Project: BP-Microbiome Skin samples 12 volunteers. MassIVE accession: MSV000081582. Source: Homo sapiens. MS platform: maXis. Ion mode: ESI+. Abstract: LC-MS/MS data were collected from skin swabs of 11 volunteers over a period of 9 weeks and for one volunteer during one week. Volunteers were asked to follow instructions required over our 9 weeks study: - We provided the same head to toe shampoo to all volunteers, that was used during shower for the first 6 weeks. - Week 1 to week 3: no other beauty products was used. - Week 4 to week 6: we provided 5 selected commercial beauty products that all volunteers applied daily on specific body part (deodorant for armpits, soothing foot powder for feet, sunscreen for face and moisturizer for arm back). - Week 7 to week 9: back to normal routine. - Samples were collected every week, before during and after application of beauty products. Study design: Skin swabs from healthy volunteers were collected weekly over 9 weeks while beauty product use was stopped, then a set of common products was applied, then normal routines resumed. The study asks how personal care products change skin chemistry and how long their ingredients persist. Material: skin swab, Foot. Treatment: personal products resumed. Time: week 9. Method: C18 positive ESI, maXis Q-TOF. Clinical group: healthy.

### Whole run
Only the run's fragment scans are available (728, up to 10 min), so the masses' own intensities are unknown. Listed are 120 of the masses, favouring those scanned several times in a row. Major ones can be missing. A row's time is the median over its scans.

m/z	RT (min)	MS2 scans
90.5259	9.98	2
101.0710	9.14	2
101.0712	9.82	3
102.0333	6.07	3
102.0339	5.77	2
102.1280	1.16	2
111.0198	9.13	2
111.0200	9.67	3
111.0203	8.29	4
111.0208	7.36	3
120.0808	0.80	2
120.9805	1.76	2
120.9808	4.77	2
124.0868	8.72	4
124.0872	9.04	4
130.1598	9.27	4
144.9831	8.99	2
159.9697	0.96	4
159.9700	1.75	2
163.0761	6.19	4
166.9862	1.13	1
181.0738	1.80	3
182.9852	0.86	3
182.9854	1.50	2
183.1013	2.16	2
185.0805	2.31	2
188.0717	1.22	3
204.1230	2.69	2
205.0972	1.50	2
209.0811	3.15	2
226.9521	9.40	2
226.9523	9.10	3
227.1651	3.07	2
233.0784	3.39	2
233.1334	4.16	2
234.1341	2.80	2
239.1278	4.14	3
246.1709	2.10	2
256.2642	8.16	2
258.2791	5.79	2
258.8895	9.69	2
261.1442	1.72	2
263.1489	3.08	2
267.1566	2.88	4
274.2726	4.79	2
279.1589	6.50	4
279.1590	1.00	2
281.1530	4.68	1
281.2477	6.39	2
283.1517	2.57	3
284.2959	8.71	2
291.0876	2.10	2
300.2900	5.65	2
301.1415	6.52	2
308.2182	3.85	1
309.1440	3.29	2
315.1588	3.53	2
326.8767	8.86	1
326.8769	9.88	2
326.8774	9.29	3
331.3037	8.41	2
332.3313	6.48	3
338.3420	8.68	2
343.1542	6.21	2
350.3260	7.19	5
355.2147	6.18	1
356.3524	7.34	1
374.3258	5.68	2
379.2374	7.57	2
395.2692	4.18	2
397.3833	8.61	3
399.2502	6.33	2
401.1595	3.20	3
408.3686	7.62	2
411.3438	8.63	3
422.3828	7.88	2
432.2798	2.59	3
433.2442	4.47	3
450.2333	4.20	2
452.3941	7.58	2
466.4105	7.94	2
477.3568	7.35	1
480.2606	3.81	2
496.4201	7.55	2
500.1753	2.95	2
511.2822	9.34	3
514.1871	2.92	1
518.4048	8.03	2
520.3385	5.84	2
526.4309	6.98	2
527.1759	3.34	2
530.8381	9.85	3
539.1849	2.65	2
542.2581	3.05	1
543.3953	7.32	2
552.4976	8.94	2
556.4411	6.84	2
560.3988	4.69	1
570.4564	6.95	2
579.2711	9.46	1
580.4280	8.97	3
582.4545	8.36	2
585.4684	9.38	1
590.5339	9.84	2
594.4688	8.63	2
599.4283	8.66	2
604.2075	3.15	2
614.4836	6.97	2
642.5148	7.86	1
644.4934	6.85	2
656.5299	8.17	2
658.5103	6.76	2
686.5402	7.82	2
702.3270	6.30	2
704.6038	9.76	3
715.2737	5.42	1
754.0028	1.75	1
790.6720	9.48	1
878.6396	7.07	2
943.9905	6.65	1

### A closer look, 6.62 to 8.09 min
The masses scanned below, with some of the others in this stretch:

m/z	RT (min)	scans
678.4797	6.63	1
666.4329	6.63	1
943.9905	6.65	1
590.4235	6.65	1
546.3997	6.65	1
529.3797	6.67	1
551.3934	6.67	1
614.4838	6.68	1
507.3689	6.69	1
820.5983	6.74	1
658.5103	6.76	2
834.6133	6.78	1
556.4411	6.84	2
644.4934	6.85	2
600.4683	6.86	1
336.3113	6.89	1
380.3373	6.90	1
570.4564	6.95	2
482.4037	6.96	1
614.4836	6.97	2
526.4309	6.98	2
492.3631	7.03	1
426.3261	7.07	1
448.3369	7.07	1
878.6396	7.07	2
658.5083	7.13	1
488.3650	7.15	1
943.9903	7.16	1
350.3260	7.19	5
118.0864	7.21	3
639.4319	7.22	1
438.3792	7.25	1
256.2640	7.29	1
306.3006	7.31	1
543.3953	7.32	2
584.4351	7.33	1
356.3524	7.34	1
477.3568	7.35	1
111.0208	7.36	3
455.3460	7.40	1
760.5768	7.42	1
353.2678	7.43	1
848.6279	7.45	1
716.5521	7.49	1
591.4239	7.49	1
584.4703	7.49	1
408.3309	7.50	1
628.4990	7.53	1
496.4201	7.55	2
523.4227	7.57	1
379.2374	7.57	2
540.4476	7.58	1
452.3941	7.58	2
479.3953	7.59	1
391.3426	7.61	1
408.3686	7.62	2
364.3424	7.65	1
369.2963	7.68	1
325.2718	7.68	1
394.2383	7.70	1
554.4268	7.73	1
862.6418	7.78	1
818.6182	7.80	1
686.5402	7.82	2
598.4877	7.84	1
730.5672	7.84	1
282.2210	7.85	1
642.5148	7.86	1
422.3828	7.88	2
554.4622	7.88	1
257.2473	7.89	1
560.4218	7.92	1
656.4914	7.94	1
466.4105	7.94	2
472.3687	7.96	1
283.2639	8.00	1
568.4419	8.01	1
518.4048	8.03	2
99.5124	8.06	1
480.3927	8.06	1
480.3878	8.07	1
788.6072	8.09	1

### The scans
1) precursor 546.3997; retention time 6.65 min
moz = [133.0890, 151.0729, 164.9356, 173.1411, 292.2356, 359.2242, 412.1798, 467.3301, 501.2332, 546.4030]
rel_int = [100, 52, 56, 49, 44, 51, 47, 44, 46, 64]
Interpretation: Ion formula probably C29H56NO8+. This scan alone may not settle the call. Much of the strong signal is not assigned to this ion.

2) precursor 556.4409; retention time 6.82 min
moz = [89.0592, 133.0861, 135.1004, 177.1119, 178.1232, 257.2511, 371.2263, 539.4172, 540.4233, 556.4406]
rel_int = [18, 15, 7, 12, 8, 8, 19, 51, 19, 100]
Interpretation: C28H62NO9+; most likely C28H58O9 as [M+NH4]+. No structure assigned. Estimated probability 0.90.
Chance of each structure for C28H58O9 [M+NH4]+: Octaethylene glycol monododecyl ether, CCCCCCCCCCCCOCCOCCOCCOCCOCCOCCOCCOCCO, p=0.50; CCCCCCOCCOCCOCCOCCOCCOCCOCCOCCOCCCCCC, p=0.04; something else, p=0.46
Assigned peaks: 556.4406: C28H62NO9+ (precursor); 539.4172: C28H59O9+; 371.2263: C16H35O9+; 178.1232: C11H16NO+; 177.1119: C8H17O4+; 135.1004: C6H15O3+; 133.0861: C6H13O3+; 89.0592: C4H9O2+

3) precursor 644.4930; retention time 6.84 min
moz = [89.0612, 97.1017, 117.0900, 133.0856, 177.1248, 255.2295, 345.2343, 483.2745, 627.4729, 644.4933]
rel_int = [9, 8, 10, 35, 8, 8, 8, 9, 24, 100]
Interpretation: The ion is C32H70NO11+. This scan alone may not settle the call.

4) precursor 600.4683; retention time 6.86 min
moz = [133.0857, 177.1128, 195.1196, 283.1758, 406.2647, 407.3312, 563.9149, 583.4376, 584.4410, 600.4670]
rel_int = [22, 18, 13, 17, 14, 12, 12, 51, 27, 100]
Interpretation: The ion is C30H66NO10+.

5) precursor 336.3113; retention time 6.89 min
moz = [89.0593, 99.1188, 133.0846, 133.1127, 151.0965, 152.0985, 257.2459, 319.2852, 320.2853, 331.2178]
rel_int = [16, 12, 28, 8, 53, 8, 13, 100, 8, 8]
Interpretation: [M+NH4]+ of C18H38O4; probably Triethylene Glycol Monododecyl Ether, CCCCCCCCCCCCOCCOCCOCCO or a near isomer. Estimated probability 0.76.
Assigned peaks: 319.2852: C18H39O4+; 257.2459: C16H33O2+; 151.0965: C6H15O4+

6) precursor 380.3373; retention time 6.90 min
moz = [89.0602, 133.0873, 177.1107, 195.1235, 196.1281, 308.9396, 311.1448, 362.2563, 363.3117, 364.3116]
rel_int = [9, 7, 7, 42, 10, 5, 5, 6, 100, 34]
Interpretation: [M+NH4]+ of C20H42O5; probably 3,6,9,12-Tetraoxatetracosan-1-ol, CCCCCCCCCCCCOCCOCCOCCOCCO or a near isomer. This scan alone may not settle the call. Estimated probability 0.74.
Assigned peaks: 363.3117: C20H43O5+; 195.1235: C8H19O5+

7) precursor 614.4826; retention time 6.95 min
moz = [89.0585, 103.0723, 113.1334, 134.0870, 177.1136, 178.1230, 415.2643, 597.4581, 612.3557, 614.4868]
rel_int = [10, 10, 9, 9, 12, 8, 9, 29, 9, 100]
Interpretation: The ion is C31H68NO10+. This scan alone may not settle the call.

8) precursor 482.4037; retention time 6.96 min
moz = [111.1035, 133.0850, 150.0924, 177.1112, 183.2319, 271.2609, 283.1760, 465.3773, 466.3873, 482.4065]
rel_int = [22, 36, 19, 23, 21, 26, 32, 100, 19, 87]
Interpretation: The ion is C25H56NO7+. This scan alone may not settle the call.

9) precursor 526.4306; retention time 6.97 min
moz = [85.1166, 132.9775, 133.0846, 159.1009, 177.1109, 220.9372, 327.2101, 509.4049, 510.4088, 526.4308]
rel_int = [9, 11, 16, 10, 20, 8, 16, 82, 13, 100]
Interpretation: C27H60NO8+; most likely C27H56O8 as [M+NH4]+. No structure assigned. Estimated probability 0.85. Class: Organooxygen compounds. This scan alone may not settle the call.
Chance of each structure for C27H56O8 [M+NH4]+: CCCCCCCCCCCCCOCCOCCOCCOCCOCCOCCOCCO, p=0.18; CC(C)CCCCCCCCCCOCCOCCOCCOCCOCCOCCOCCO, p=0.13; something else, p=0.69
Assigned peaks: 526.4308: C27H60NO8+ (precursor); 509.4049: C27H57O8+; 159.1009: C8H15O3+

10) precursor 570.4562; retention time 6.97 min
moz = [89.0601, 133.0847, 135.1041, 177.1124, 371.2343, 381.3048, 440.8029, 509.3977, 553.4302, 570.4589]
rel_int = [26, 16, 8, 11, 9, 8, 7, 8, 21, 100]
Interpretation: Precursor loses NH3 to 553.4302. Low-mass fragments fit 89.0601 C4H9O2+. Commonly read as 89.0601 (polyethylene glycol unit), though other structures fit.

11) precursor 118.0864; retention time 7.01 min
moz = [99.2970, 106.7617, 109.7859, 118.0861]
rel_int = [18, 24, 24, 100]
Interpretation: The ion is C5H12NO2+. This scan alone may not settle the call.

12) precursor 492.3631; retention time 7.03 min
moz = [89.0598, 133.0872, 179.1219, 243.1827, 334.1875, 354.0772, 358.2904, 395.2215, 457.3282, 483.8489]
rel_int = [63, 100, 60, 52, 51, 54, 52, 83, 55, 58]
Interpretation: Precursor loses H2O + NH3 to 457.3282. Low-mass fragments fit 89.0598 C4H9O2+. Commonly read as 89.0598 (polyethylene glycol unit), though other structures fit.

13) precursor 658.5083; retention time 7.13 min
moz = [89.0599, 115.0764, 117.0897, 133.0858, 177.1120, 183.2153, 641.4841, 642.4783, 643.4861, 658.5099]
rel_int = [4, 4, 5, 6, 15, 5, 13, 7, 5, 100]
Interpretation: Ion formula probably C33H72NO11+. Estimated probability 0.57.
Assigned peaks: 658.5099: C33H72NO11+ (precursor); 642.4783: C32H68NO11+; 641.4841: C33H69O11+; 177.1120: C8H17O4+; 133.0858: C6H13O3+; 117.0897: C6H13O2+; 115.0764: C6H11O2+; 89.0599: C4H9O2+

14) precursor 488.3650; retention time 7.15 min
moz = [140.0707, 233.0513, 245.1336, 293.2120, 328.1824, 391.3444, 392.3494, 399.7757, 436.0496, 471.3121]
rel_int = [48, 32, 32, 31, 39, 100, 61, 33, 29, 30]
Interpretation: Unknown.

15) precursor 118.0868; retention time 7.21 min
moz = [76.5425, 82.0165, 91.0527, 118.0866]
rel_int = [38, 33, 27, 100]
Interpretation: The ion is C5H12NO2+. This scan alone may not settle the call.

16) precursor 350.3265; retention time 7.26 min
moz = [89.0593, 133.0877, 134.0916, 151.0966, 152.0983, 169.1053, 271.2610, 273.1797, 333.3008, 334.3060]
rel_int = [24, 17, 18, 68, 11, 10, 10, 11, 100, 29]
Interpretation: Ion formula probably C19H44NO4+. This scan alone may not settle the call. Estimated probability 0.72.
Chance of each structure for C19H40O4 [M+NH4]+: 2-[2-(2-tridecoxyethoxy)ethoxy]ethanol, CCCCCCCCCCCCCOCCOCCOCCO, p=0.28; 2-[2-(2-tridecan-2-yloxyethoxy)ethoxy]ethanol, CCCCCCCCCCCC(C)OCCOCCOCCO, p=0.04; something else, p=0.68
Assigned peaks: 333.3008: C19H41O4+; 271.2610: C17H35O2+; 151.0966: C6H15O4+

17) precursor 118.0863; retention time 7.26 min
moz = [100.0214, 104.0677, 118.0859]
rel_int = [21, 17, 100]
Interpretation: Ion formula probably C5H12NO2+. This scan alone may not settle the call.

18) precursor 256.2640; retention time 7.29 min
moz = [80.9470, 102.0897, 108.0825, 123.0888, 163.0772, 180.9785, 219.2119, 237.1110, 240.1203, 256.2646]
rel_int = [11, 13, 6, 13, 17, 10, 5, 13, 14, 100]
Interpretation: Ion formula probably C16H34NO+. This scan alone may not settle the call.

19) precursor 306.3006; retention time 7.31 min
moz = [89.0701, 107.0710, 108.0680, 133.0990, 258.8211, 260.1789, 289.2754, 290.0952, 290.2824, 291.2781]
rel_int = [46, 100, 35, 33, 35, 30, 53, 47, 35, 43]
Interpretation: Ion formula probably C17H40NO3+. This ion alone may not settle the call.

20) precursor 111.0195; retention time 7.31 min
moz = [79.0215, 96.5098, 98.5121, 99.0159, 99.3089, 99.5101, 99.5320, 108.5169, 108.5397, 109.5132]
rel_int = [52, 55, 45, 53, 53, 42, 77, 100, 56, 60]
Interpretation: Ion formula probably C2H8O3P+. This scan alone may not settle the call. Much of the strong signal is not assigned to this ion.

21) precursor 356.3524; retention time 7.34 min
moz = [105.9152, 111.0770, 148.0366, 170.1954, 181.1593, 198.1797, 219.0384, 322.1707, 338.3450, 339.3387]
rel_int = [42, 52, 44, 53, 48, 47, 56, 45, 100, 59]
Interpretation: The ion is C22H46NO2+. Much of the strong signal is not assigned to this ion.

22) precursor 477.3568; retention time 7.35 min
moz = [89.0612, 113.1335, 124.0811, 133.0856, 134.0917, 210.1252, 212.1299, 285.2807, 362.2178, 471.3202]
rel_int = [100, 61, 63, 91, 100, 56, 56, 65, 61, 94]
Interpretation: Ion formula probably C29H49O5+. This scan alone may not settle the call. Much of the strong signal is not assigned to this ion.

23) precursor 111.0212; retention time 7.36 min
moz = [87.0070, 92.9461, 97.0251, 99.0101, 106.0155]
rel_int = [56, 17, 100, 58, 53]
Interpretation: Ion formula probably C2H8O3P+. This scan alone may not settle the call. Much of the strong signal is not assigned to this ion.

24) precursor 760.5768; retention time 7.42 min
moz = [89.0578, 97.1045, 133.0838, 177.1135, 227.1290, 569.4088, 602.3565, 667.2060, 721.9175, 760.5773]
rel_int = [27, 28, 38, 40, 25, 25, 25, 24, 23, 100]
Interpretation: Ion formula probably C38H82NO13+. This scan alone may not settle the call.

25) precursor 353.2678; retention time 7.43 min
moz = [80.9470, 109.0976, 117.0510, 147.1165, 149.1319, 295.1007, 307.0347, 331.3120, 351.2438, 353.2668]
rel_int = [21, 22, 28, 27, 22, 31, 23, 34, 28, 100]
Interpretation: The ion is C19H38NaO4+. This ion alone may not settle the call. Much of the strong signal is not assigned to this ion.

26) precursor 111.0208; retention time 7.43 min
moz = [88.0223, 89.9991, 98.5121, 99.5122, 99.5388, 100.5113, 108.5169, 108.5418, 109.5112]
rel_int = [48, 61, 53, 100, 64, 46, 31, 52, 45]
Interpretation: Ion formula probably C2H8O3P+. This scan alone may not settle the call. Much of the strong signal is not assigned to this ion.

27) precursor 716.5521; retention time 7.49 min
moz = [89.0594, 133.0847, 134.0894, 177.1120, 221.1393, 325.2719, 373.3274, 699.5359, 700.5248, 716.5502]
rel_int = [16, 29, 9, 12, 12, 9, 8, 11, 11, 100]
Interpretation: Ion formula probably C36H78NO12+. Estimated probability 0.57.
Assigned peaks: 716.5502: C36H78NO12+ (precursor); 700.5248: C35H74NO12+; 373.3274: C22H45O4+; 325.2719: C20H37O3+; 221.1393: C10H21O5+; 177.1120: C8H17O4+; 133.0847: C6H13O3+; 89.0594: C4H9O2+

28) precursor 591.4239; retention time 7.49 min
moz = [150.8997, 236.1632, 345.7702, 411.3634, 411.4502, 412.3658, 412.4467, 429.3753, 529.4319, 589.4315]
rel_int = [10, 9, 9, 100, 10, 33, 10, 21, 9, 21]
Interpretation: Ion formula probably C35H59O7+. Estimated probability 0.63.
Assigned peaks: 429.3753: C29H49O2+; 411.3634: C29H47O+

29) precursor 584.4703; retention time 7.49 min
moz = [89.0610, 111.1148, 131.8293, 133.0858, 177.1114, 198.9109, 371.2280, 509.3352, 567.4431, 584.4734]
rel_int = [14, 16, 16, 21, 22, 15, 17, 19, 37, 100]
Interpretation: Ion formula probably C30H66NO9+. This scan alone may not settle the call.

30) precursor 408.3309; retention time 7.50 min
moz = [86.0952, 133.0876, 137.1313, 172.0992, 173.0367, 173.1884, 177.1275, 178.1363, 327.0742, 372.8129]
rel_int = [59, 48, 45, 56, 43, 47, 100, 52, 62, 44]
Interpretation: Low-mass fragments fit 173.1884 C11H25O+, 86.0952 C5H12N+. Commonly read as 86.0952 (leucine or isoleucine immonium), though other structures fit.

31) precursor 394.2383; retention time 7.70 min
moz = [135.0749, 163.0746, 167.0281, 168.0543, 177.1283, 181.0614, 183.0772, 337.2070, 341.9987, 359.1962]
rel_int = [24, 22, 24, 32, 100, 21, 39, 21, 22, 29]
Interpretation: Ion formula probably C25H32NO3+. This scan alone may not settle the call. Much of the strong signal is not assigned to this ion.

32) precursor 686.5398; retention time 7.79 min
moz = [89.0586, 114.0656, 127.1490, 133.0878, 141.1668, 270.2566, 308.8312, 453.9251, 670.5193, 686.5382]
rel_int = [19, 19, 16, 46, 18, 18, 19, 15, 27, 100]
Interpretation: Ion formula probably C35H76NO11+. This scan alone may not settle the call.

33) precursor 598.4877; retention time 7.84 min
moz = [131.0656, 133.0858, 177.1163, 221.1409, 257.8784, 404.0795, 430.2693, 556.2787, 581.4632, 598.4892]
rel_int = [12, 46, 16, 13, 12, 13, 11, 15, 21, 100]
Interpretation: Ion formula probably C31H68NO9+.

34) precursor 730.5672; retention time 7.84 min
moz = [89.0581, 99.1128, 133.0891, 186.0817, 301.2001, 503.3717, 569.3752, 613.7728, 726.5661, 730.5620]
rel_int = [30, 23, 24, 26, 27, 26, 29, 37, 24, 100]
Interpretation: Ion formula probably C37H80NO12+. Much of the strong signal is not assigned to this ion.

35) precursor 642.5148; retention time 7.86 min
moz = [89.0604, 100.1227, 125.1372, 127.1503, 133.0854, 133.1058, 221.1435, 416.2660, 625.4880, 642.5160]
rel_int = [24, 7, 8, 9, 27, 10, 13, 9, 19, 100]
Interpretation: Ion formula probably C33H72NO10+.

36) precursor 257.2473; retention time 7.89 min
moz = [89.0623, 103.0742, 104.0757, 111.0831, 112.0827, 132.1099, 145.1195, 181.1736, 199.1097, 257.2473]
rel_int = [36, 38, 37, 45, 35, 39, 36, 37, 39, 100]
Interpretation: Ion formula probably C16H33O2+. Much of the strong signal is not assigned to this ion.

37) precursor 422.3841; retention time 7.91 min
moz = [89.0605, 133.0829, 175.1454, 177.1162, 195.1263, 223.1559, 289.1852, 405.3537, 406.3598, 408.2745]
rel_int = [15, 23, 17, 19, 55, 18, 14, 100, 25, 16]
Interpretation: C23H52NO5+; most likely C23H48O5 as [M+NH4]+. No structure assigned. Much of the strong signal is not assigned to this ion.

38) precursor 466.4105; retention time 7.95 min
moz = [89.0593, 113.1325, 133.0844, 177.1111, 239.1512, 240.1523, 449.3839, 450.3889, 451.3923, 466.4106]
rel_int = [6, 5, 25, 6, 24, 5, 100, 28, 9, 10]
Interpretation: Tentatively CCCCCCCCCCCCCCCOCCOCCOCCOCCOCCO or a related isomer (C25H52O6, [M+NH4]+). Estimated probability 0.54.
Assigned peaks: 466.4106: C25H56NO6+ (precursor); 449.3839: C25H53O6+; 113.1325: C8H17+

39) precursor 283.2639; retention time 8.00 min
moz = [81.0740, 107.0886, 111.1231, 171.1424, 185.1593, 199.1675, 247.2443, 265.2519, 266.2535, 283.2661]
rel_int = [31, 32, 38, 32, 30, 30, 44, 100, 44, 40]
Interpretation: The ion is C18H35O2+. Much of the strong signal is not assigned to this ion.

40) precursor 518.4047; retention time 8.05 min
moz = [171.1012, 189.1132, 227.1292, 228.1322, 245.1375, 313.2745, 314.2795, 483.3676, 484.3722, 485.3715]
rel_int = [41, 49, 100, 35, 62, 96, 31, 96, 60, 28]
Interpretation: Ion formula probably C28H56NO7+.
Assigned peaks: 483.3676: C28H51O6+; 313.2745: C19H37O3+; 245.1375: C12H21O5+; 227.1292: C12H19O4+; 189.1132: C9H17O4+; 171.1012: C9H15O3+

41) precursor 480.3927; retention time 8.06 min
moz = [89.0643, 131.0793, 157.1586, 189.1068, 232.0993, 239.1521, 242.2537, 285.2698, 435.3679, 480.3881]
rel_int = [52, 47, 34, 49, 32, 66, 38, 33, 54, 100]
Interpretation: Precursor loses CH3NO to 435.3679.

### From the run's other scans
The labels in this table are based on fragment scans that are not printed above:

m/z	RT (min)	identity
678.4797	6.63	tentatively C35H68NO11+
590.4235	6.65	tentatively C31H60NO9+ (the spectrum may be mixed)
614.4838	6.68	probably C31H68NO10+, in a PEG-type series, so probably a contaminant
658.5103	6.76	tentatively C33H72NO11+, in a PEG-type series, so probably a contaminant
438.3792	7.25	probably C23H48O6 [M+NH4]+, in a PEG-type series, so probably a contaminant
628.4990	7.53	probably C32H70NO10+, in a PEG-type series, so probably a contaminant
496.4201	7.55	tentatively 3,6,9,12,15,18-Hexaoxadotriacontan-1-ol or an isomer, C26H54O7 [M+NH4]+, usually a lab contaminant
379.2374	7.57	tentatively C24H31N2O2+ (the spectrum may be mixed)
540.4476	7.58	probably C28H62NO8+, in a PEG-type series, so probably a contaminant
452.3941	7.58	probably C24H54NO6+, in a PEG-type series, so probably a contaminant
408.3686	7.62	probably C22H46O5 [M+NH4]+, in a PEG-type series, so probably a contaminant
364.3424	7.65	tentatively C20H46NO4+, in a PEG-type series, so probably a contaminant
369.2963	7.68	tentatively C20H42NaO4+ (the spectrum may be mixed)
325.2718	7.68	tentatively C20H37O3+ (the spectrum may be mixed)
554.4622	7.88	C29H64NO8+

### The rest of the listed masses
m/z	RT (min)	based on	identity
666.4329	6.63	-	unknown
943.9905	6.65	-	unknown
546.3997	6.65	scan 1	tentatively C29H56NO8+ (the spectrum may be mixed)
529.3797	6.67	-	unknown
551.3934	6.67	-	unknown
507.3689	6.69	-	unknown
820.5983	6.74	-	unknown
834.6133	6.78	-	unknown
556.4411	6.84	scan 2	probably C28H58O9 [M+NH4]+
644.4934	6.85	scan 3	probably C32H70NO11+
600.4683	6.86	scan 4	probably C30H66NO10+
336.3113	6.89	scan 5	likely Triethylene Glycol Monododecyl Ether or an isomer, C18H38O4 [M+NH4]+, usually a lab contaminant
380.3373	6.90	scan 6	likely 3,6,9,12-Tetraoxatetracosan-1-ol or an isomer, C20H42O5 [M+NH4]+, usually a lab contaminant
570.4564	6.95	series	likely a PEG-type polymer or detergent, one of a series 44.026 Da apart in neutral mass
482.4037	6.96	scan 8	probably C25H56NO7+, in a PEG-type series, so probably a contaminant
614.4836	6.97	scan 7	probably C31H68NO10+, in a PEG-type series, so probably a contaminant
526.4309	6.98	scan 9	probably C27H56O8 [M+NH4]+, in a PEG-type series, so probably a contaminant
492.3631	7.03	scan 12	unknown
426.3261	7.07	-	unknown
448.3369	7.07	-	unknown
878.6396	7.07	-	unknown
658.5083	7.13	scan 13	tentatively C33H72NO11+, in a PEG-type series, so probably a contaminant
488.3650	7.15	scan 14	unknown
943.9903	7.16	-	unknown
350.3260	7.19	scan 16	tentatively C19H44NO4+
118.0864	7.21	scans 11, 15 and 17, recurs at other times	probably C5H12NO2+ (perhaps background, or a peak's tail)
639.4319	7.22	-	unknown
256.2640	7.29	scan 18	tentatively C16H34NO+
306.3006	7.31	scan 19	tentatively C17H40NO3+
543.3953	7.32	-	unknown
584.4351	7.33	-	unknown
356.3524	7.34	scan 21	probably C22H46NO2+ (the spectrum may be mixed)
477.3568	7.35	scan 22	tentatively C29H49O5+ (the spectrum may be mixed)
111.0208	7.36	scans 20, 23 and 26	tentatively C2H8O3P+ (the spectrum may be mixed)
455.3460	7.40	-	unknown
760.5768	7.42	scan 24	tentatively C38H82NO13+
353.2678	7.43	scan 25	probably C19H38NaO4+ (the spectrum may be mixed)
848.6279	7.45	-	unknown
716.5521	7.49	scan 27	tentatively C36H78NO12+
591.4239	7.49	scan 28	tentatively C35H59O7+
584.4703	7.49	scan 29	tentatively C30H66NO9+, in a PEG-type series, so probably a contaminant
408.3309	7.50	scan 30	unknown
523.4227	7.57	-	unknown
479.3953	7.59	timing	probably [M+H]+ of the molecule that gives 496.4201 (tentatively 3,6,9,12,15,18-Hexaoxadotriacontan-1-ol or an isomer), usually a lab contaminant
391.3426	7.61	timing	probably [M+H]+ of the molecule that gives 408.3686 (C22H46O5), in a PEG-type series, so probably a contaminant
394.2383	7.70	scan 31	tentatively C25H32NO3+ (the spectrum may be mixed)
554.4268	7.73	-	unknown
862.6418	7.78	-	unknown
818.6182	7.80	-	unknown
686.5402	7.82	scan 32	tentatively C35H76NO11+
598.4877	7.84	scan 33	tentatively C31H68NO9+
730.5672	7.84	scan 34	tentatively C37H80NO12+ (the spectrum may be mixed)
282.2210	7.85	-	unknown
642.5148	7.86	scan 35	tentatively C33H72NO10+
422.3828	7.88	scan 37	probably C23H48O5 [M+NH4]+ (the spectrum may be mixed)
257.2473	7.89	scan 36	tentatively C16H33O2+ (the spectrum may be mixed)
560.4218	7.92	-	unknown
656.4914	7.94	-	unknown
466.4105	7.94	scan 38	tentatively CCCCCCCCCCCCCCCOCCOCCOCCOCCOCCO or an isomer, C25H52O6 [M+NH4]+, usually a lab contaminant
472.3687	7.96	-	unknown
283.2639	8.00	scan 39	probably C18H35O2+ (the spectrum may be mixed)
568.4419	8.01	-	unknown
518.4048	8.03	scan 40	tentatively C28H56NO7+
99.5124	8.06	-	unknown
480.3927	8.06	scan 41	unknown
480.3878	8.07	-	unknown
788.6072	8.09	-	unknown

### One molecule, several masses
- At 7.55 min, 2 masses probably come from one molecule, tentatively 3,6,9,12,15,18-Hexaoxadotriacontan-1-ol or an isomer (C26H54O7), usually a lab contaminant: 496.4201 [M+NH4]+ and 479.3953 [M+H]+.
- At 7.62 min, 2 masses probably come from one molecule, C22H46O5, in a PEG-type series, so probably a contaminant: 408.3686 [M+NH4]+ and 391.3426 [M+H]+.